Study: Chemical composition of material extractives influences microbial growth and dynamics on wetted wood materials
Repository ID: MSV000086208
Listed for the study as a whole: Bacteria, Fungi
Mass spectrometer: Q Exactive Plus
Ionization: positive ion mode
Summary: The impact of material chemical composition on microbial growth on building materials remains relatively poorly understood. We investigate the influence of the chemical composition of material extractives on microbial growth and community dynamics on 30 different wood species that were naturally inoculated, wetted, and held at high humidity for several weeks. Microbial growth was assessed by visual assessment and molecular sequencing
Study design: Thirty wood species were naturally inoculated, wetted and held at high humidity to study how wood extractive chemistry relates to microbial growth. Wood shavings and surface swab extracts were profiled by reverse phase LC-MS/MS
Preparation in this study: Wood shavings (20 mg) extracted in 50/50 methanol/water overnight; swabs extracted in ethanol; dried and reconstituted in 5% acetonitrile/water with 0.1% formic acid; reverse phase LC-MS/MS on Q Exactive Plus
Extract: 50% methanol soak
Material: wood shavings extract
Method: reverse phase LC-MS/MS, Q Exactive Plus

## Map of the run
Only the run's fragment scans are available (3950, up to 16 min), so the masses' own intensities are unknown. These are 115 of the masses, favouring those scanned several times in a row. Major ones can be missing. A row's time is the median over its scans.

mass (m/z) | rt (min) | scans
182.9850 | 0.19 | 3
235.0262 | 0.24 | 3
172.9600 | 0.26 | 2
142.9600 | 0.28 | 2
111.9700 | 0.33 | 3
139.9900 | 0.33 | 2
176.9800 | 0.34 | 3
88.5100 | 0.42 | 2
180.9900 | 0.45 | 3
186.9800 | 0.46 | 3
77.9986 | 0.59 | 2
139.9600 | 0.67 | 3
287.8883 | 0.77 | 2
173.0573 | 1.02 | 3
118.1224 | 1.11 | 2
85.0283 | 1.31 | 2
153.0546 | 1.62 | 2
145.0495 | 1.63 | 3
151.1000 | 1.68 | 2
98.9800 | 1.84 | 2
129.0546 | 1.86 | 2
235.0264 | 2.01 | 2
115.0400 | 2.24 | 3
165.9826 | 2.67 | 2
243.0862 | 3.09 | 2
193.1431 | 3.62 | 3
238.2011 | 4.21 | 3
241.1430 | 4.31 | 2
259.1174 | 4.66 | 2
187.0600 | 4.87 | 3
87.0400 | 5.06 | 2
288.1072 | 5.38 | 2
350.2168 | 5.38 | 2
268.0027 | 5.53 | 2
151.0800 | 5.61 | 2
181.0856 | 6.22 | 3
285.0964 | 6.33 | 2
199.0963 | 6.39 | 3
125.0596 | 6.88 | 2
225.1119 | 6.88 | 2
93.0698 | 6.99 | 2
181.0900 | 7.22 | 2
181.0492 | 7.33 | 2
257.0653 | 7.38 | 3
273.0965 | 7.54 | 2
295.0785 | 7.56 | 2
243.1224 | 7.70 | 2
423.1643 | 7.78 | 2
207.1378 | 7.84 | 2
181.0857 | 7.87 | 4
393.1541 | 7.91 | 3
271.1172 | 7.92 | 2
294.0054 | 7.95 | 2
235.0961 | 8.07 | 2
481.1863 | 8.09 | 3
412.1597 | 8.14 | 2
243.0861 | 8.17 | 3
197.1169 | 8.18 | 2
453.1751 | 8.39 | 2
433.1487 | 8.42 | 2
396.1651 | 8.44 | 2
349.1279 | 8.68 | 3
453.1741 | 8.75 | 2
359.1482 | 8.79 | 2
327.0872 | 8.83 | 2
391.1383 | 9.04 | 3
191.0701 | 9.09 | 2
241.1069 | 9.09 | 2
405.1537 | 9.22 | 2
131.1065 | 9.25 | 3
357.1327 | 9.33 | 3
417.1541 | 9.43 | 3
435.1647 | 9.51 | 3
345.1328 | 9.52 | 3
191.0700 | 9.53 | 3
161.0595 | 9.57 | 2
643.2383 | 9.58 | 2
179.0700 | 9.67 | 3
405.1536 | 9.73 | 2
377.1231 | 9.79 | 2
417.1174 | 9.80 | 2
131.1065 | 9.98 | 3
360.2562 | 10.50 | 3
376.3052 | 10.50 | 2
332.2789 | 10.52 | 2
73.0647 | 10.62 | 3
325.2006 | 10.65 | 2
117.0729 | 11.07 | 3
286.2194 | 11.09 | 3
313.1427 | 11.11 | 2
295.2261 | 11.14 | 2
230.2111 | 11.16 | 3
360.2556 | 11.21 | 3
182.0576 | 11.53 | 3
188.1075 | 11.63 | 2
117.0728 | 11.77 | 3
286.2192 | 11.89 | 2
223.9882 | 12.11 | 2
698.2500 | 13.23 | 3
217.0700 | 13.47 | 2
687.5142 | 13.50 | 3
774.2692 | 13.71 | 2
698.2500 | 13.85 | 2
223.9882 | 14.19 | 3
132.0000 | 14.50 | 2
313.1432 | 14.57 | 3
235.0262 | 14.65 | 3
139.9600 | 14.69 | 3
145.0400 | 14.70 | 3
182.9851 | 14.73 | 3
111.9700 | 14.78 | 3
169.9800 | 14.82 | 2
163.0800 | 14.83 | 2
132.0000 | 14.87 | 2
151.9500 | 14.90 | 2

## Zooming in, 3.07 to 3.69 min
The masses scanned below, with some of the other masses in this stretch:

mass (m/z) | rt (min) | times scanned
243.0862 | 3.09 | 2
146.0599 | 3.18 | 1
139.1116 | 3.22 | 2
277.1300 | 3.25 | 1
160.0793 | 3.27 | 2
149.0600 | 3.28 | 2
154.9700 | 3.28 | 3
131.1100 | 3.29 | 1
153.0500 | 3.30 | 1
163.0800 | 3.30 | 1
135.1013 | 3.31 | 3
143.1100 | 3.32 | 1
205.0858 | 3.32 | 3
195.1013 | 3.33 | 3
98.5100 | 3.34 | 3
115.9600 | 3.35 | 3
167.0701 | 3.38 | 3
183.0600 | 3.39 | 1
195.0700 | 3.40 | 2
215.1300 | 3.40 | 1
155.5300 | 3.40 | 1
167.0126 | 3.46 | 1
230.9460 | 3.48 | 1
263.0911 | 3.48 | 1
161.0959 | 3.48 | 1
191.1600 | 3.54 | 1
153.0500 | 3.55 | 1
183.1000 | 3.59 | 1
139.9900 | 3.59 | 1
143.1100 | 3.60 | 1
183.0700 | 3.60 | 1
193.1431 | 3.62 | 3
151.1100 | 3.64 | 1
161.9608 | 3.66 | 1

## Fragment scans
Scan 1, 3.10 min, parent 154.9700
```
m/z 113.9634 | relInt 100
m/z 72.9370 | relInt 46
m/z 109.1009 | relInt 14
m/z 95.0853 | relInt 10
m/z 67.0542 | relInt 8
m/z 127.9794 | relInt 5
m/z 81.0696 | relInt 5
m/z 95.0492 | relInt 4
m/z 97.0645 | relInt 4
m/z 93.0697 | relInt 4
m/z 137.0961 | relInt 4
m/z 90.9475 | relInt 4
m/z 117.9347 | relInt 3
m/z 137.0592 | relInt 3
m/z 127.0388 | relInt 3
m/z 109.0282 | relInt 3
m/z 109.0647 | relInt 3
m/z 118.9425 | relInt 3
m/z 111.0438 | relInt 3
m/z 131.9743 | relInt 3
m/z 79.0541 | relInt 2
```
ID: Likely inorganic or metal-containing ion. (p = 0.80)

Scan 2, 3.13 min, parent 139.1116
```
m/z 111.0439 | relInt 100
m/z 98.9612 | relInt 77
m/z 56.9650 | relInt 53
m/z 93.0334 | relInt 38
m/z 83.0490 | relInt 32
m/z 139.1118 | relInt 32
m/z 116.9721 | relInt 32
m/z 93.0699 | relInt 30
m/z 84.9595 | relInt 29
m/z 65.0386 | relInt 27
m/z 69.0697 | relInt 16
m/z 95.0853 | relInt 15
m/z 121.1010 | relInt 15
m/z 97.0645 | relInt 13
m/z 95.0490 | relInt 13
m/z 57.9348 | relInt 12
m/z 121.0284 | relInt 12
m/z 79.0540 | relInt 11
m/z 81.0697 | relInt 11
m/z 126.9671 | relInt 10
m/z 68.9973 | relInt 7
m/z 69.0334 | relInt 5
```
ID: Ion formula C9H15O+; adduct and structure open. Much of the strong signal is not assigned to this ion.

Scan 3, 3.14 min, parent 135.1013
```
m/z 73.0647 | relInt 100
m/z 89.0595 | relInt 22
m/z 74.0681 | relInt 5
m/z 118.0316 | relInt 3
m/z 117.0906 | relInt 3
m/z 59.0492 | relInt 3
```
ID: Likely 2-(2-Ethoxyethoxy)ethanol, CCOCCOCCO (C6H14O3, [M+H]+). (p = 0.80).
Fragment ions: 89.0595 C4H9O2+ loss of C2H6O; 73.0647 C4H9O+ from *CCOCC
Candidates for C6H14O3 [M+H]+, with the chance of each: 2-(2-Ethoxyethoxy)ethanol, CCOCCOCCO (80%); other (20%)

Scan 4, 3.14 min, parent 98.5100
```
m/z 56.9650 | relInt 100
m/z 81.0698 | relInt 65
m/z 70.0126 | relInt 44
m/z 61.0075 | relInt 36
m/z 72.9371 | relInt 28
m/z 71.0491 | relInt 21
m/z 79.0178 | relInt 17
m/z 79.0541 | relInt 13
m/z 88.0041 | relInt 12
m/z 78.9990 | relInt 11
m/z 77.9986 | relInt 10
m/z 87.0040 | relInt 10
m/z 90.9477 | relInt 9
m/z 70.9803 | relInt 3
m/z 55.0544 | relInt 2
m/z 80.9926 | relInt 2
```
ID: Unknown.

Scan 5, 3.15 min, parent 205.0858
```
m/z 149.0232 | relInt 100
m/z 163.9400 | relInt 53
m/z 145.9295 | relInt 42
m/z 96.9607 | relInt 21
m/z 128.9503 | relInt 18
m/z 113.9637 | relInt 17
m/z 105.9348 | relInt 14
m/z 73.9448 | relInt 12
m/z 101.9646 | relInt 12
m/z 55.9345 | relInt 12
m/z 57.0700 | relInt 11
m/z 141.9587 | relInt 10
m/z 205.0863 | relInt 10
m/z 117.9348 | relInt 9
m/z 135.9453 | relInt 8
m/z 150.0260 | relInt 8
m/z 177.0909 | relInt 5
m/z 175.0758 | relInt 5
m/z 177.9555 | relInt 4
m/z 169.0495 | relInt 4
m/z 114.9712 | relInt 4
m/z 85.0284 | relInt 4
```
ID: Tentatively Monobutyl phthalate, CCCCOC(=O)c1ccccc1C(=O)O (C12H14O4, [M+H-H2O]+). Much of the strong signal is not assigned to this ion.

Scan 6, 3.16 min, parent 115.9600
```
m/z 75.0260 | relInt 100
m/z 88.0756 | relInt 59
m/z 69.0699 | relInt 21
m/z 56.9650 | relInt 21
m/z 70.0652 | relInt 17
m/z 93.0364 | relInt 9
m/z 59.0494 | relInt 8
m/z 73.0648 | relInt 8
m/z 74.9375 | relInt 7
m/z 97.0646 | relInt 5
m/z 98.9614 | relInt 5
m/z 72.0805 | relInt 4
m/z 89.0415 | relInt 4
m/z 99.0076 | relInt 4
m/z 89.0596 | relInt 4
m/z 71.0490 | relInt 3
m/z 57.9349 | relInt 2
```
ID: Unassigned.

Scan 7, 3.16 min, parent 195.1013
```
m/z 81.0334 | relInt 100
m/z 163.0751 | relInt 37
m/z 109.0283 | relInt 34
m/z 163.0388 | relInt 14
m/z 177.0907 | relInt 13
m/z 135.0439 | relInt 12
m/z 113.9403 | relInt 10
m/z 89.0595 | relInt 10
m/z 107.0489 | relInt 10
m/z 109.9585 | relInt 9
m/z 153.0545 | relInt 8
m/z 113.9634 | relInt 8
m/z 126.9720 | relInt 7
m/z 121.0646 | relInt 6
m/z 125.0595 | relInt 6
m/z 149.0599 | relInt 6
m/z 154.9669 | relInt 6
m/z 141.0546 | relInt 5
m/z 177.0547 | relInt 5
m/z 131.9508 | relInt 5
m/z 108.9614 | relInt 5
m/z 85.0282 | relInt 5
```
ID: Likely formula C11H14O3 ([M+H]+, ion C11H15O3+). (p = 0.80).
Fragment ions: 177.0907 C11H13O2+ loss of H2O; 163.0751 C10H11O2+ loss of CH4O; 153.0545 C8H9O3+ loss of C3H6; 149.0599 C9H9O2+ loss of C2H6O; 141.0546 C7H9O3+ loss of C4H6; 135.0439 C8H7O2+ loss of C3H8O; 125.0595 C7H9O2+ loss of C4H6O; 121.0646 C8H9O+ loss of C3H6O2; 109.0283 C6H5O2+ loss of C5H10O; 107.0489 C7H7O+ loss of C4H8O2; 85.0282 C4H5O2+ loss of C7H10O; 81.0334 C5H5O+ loss of C6H10O2

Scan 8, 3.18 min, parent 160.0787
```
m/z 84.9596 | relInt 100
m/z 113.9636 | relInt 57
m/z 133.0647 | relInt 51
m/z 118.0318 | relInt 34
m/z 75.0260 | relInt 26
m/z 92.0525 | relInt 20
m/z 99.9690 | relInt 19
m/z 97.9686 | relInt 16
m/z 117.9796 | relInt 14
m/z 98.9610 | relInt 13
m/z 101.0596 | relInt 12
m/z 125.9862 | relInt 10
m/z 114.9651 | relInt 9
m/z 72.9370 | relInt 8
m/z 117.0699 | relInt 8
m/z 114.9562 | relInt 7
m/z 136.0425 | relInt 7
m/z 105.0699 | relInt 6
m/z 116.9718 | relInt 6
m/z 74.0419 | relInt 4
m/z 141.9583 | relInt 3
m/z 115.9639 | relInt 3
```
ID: Precursor loses C3H6 to 118.0318.

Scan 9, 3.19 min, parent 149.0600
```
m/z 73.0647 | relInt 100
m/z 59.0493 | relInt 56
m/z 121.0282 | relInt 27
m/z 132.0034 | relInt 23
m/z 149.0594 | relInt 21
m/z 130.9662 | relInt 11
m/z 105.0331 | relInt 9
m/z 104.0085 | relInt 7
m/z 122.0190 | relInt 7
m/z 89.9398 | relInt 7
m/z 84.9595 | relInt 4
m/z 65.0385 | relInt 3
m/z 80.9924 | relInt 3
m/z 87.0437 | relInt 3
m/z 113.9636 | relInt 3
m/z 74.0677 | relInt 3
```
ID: Ion formula C9H9O2+; adduct and structure open.

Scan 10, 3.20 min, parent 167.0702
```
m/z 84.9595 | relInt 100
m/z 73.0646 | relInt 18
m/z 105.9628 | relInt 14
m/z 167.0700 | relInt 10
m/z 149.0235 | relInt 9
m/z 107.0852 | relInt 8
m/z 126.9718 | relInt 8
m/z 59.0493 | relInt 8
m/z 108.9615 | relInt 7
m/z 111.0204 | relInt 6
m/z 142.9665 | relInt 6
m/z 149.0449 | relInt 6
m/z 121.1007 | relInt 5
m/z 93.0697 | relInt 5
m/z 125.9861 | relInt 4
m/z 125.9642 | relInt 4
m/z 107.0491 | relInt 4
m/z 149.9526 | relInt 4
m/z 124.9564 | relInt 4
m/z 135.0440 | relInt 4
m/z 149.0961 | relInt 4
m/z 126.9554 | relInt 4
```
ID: Likely formula C9H10O3 ([M+H]+, ion C9H11O3+). Much of the strong signal is not assigned to this ion.

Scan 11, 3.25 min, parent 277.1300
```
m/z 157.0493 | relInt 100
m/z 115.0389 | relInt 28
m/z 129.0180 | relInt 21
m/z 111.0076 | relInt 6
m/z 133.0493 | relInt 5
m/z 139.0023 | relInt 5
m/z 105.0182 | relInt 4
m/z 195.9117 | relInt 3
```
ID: Triethyl citrate, C12H20O7, [M+H]+, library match (level 2). SMILES CCOC(=O)CC(O)(CC(=O)OCC)C(=O)OCC.
Fragment ions: 157.0493 C7H9O4+ loss of C5H12O3; 133.0493 C5H9O4+ loss of C7H12O3; 129.0180 C5H5O4+ loss of C7H16O3; 115.0389 C5H7O3+ loss of C7H14O4; 111.0076 C5H3O3+; 105.0182 C3H5O4+ loss of C9H16O3

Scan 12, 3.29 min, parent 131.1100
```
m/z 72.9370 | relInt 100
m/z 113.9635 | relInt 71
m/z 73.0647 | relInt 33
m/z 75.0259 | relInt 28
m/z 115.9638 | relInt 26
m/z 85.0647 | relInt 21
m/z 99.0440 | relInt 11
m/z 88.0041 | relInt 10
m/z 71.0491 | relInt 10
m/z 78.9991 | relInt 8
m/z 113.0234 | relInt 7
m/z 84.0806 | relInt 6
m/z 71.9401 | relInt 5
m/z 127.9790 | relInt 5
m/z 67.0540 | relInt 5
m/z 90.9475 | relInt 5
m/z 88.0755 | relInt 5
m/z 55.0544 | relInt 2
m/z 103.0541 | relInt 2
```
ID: Unassigned.

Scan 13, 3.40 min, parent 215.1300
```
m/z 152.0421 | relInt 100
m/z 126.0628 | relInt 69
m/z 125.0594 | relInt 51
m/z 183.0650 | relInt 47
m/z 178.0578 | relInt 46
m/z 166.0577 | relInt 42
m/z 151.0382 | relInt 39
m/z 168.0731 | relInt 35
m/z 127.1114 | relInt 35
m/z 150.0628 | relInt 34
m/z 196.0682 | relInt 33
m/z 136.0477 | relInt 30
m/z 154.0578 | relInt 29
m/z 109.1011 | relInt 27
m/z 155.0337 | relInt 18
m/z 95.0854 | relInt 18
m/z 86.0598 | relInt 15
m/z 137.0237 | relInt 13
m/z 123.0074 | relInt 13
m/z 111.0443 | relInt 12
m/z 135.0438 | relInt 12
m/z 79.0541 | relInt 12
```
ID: Low-mass fragments fit 109.1011 C8H13+, 95.0854 C7H11+, 79.0541 C6H7+.

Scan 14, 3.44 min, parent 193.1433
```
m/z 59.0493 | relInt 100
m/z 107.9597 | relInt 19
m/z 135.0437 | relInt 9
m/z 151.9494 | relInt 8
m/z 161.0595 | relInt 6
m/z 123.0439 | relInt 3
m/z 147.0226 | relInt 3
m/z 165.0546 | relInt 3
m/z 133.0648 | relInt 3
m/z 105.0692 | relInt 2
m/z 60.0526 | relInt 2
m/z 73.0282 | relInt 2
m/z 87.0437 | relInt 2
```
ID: Likely formula C9H20O4 ([M+H]+, ion C9H21O4+). (p = 0.95).
Fragment ions: 59.0493 C3H7O+ loss of C6H14O3
Candidates for C9H20O4 [M+H]+, with the chance of each: 2-[2-(2-hydroxypropoxy)propoxy]propan-1-ol, CC(O)COC(C)COC(C)CO (26%); 3-[3-(3-hydroxypropoxy)propoxy]propan-1-ol, OCCCOCCCOCCCO (3%); other (71%)

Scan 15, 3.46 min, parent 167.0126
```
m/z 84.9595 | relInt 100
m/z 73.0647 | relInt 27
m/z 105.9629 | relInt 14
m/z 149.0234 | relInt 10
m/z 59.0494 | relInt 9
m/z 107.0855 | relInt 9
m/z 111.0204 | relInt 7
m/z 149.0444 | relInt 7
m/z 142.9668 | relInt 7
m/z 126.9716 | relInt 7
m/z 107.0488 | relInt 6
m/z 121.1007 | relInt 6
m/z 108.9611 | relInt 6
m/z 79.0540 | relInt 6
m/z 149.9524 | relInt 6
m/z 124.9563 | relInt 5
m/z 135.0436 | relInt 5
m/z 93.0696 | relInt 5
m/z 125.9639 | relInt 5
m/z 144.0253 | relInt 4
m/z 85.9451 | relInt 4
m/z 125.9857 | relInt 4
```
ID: Low-mass fragments fit 59.0494 C3H7O+.

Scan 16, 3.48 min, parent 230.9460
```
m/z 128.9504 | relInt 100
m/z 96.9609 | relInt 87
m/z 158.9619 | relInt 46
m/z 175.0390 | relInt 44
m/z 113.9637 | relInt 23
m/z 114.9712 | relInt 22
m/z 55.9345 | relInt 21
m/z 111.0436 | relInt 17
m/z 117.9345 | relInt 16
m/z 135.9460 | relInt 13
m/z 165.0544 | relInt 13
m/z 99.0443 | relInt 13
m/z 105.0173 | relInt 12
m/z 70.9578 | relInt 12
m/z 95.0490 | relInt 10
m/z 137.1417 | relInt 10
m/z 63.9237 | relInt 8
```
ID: Likely inorganic or metal-containing ion. (p = 0.80)

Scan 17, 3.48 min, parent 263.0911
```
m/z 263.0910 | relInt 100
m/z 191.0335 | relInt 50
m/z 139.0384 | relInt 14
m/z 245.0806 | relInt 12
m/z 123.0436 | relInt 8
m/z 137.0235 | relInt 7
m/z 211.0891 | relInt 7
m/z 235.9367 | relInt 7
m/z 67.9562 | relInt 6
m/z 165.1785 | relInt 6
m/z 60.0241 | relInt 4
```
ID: Ion formula probably C14H15O5+. (p = 0.73).
Fragment ions: 263.0910 C14H15O5+ (precursor); 245.0806 C14H13O4+ loss of H2O; 191.0335 C10H7O4+ loss of C4H8O; 139.0384 C7H7O3+ loss of C7H8O2; 137.0235 C7H5O3+ loss of C7H10O2; 123.0436 C7H7O2+ loss of C7H8O3
Candidates for C14H14O5 [M+H]+, with the chance of each: 3-(6-but-3-enoxy-1,3-benzodioxol-5-yl)prop-2-enoic acid, C=CCCOc1cc2c(cc1C=CC(=O)O)OCO2 (11%); Celereoin, CC(C)(O)C1Cc2c(cc3oc(=O)ccc3c2O)O1 (4%); other (85%)

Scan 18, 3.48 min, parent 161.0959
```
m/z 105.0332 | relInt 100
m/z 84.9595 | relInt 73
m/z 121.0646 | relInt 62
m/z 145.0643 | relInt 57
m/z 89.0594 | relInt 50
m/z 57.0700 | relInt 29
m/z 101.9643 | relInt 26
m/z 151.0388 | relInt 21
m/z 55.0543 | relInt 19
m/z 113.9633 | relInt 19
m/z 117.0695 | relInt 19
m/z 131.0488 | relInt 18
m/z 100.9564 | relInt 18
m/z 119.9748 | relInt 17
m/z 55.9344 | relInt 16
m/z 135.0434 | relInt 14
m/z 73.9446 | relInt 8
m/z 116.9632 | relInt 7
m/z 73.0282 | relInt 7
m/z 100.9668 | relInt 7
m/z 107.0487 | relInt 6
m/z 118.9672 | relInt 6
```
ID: Ion formula C11H13O+; adduct and structure open. (p = 0.94).
Fragment ions: 145.0643 C10H9O+ loss of CH4; 131.0488 C9H7O+ loss of C2H6; 121.0646 C8H9O+ loss of C3H4; 117.0695 C9H9+ loss of C2H4O; 107.0487 C7H7O+ loss of C4H6; 105.0332 C7H5O+ loss of C4H8; 57.0700 C4H9+ loss of C7H4O; 55.0543 C4H7+ loss of C7H6O

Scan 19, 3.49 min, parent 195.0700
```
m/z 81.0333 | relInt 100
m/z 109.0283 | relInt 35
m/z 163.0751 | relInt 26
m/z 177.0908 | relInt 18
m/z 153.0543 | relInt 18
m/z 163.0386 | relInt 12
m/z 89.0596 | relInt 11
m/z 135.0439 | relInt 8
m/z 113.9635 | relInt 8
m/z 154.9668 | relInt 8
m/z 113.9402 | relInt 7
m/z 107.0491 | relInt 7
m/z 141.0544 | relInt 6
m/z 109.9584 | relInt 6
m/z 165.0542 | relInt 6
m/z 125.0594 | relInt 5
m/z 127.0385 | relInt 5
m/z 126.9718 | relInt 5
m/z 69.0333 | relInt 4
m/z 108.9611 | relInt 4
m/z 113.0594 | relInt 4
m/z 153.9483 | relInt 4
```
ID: Ion formula probably C7H15O4S+. This spectrum alone may not be enough to confirm it. (p = 0.68).
Fragment ions: 141.0544 C7H9O3+; 127.0385 C6H7O3+; 125.0594 C7H9O2+; 113.0594 C6H9O2+; 109.0283 C6H5O2+; 107.0491 C7H7O+; 89.0596 C4H9O2+ loss of C3H6O2S; 81.0333 C5H5O+; 69.0333 C4H5O+

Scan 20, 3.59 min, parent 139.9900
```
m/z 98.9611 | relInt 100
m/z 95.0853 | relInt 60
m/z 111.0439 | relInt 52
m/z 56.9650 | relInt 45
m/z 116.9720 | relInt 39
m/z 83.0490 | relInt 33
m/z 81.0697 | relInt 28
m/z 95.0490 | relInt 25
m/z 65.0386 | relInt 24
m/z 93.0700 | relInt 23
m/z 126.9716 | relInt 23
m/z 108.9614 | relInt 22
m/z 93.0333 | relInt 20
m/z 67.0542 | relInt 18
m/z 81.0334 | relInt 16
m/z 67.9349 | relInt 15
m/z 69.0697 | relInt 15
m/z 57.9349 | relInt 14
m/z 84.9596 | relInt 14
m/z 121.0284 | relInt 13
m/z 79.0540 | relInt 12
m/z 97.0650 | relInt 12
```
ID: No annotation.

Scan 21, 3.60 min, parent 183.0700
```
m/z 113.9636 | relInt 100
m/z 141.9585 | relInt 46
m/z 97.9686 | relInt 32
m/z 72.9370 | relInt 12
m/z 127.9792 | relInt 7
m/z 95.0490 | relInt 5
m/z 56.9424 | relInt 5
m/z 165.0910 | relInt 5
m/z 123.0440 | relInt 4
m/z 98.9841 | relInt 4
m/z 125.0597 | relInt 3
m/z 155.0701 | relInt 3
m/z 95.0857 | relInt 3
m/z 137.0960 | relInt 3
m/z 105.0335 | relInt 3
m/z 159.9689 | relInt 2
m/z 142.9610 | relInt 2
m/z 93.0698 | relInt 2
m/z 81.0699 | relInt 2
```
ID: Likely iron adduct ion: FeC8H17N+. (p = 0.60)

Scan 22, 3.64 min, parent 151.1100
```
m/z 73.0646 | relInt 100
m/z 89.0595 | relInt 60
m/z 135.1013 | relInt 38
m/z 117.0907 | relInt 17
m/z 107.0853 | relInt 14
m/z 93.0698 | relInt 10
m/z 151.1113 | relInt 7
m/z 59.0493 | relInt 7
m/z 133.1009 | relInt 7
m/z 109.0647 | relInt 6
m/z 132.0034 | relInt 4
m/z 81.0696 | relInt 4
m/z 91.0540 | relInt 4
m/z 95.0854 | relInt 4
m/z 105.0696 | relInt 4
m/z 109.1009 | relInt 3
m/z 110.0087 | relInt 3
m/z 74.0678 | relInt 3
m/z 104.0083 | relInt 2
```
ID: Ion formula C10H15O+; adduct and structure open. Much of the strong signal is not assigned to this ion.

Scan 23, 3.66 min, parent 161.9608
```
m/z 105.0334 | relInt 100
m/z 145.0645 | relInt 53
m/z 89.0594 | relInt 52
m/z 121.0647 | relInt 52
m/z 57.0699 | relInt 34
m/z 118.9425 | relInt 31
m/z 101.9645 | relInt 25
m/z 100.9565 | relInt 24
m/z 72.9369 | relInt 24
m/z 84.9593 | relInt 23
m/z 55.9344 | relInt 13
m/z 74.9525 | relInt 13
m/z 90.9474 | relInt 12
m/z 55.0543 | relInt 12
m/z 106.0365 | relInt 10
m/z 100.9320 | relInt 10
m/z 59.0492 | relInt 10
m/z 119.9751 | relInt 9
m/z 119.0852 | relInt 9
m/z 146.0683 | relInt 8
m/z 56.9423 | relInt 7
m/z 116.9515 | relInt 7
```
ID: No annotation.

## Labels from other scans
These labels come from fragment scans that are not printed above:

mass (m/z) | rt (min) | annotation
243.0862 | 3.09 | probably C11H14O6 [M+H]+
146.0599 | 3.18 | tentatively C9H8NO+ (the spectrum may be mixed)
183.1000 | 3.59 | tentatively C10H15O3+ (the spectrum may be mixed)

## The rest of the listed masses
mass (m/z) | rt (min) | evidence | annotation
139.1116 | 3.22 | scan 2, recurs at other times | probably C9H15O+ (the spectrum may be mixed) (perhaps background, or a peak's tail)
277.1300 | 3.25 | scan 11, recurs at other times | putatively Triethyl citrate, C12H20O7 [M+H]+, usually a lab contaminant (perhaps background, or a peak's tail)
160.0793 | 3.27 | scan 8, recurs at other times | unknown (perhaps background, or a peak's tail)
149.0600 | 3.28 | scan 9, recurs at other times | probably C9H9O2+ (perhaps background, or a peak's tail)
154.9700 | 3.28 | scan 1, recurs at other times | probably an inorganic or metal-containing ion (perhaps background, or a peak's tail)
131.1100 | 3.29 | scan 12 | unknown
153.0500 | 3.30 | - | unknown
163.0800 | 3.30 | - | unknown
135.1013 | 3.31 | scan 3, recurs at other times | likely 2-(2-Ethoxyethoxy)ethanol, C6H14O3 [M+H]+, usually a lab contaminant (perhaps background, or a peak's tail)
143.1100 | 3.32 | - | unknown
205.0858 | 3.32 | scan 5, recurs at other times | tentatively Monobutyl phthalate, C12H14O4 [M+H-H2O]+ (the spectrum may be mixed), usually a lab contaminant (perhaps background, or a peak's tail)
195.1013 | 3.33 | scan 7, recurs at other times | probably C11H14O3 [M+H]+ (perhaps background, or a peak's tail)
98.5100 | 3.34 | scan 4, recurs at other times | unknown (perhaps background, or a peak's tail)
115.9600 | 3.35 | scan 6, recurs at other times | unknown (perhaps background, or a peak's tail)
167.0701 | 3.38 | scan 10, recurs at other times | probably C9H10O3 [M+H]+ (the spectrum may be mixed) (perhaps background, or a peak's tail)
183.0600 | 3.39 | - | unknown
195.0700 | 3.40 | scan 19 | tentatively C7H15O4S+
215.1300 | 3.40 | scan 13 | unknown
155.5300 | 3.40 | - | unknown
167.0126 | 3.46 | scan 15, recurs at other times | unknown (perhaps background, or a peak's tail)
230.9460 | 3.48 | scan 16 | probably an inorganic or metal-containing ion
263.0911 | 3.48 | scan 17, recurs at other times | tentatively C14H15O5+ (perhaps background, or a peak's tail)
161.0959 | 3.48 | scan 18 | C11H13O+
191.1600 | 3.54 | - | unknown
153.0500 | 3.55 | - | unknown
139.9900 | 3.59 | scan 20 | unknown
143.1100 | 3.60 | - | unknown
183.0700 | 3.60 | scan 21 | probably an iron adduct ion
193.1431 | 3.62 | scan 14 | probably C9H20O4 [M+H]+
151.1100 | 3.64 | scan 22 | probably C10H15O+ (the spectrum may be mixed)
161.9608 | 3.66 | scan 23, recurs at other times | unknown (perhaps background, or a peak's tail)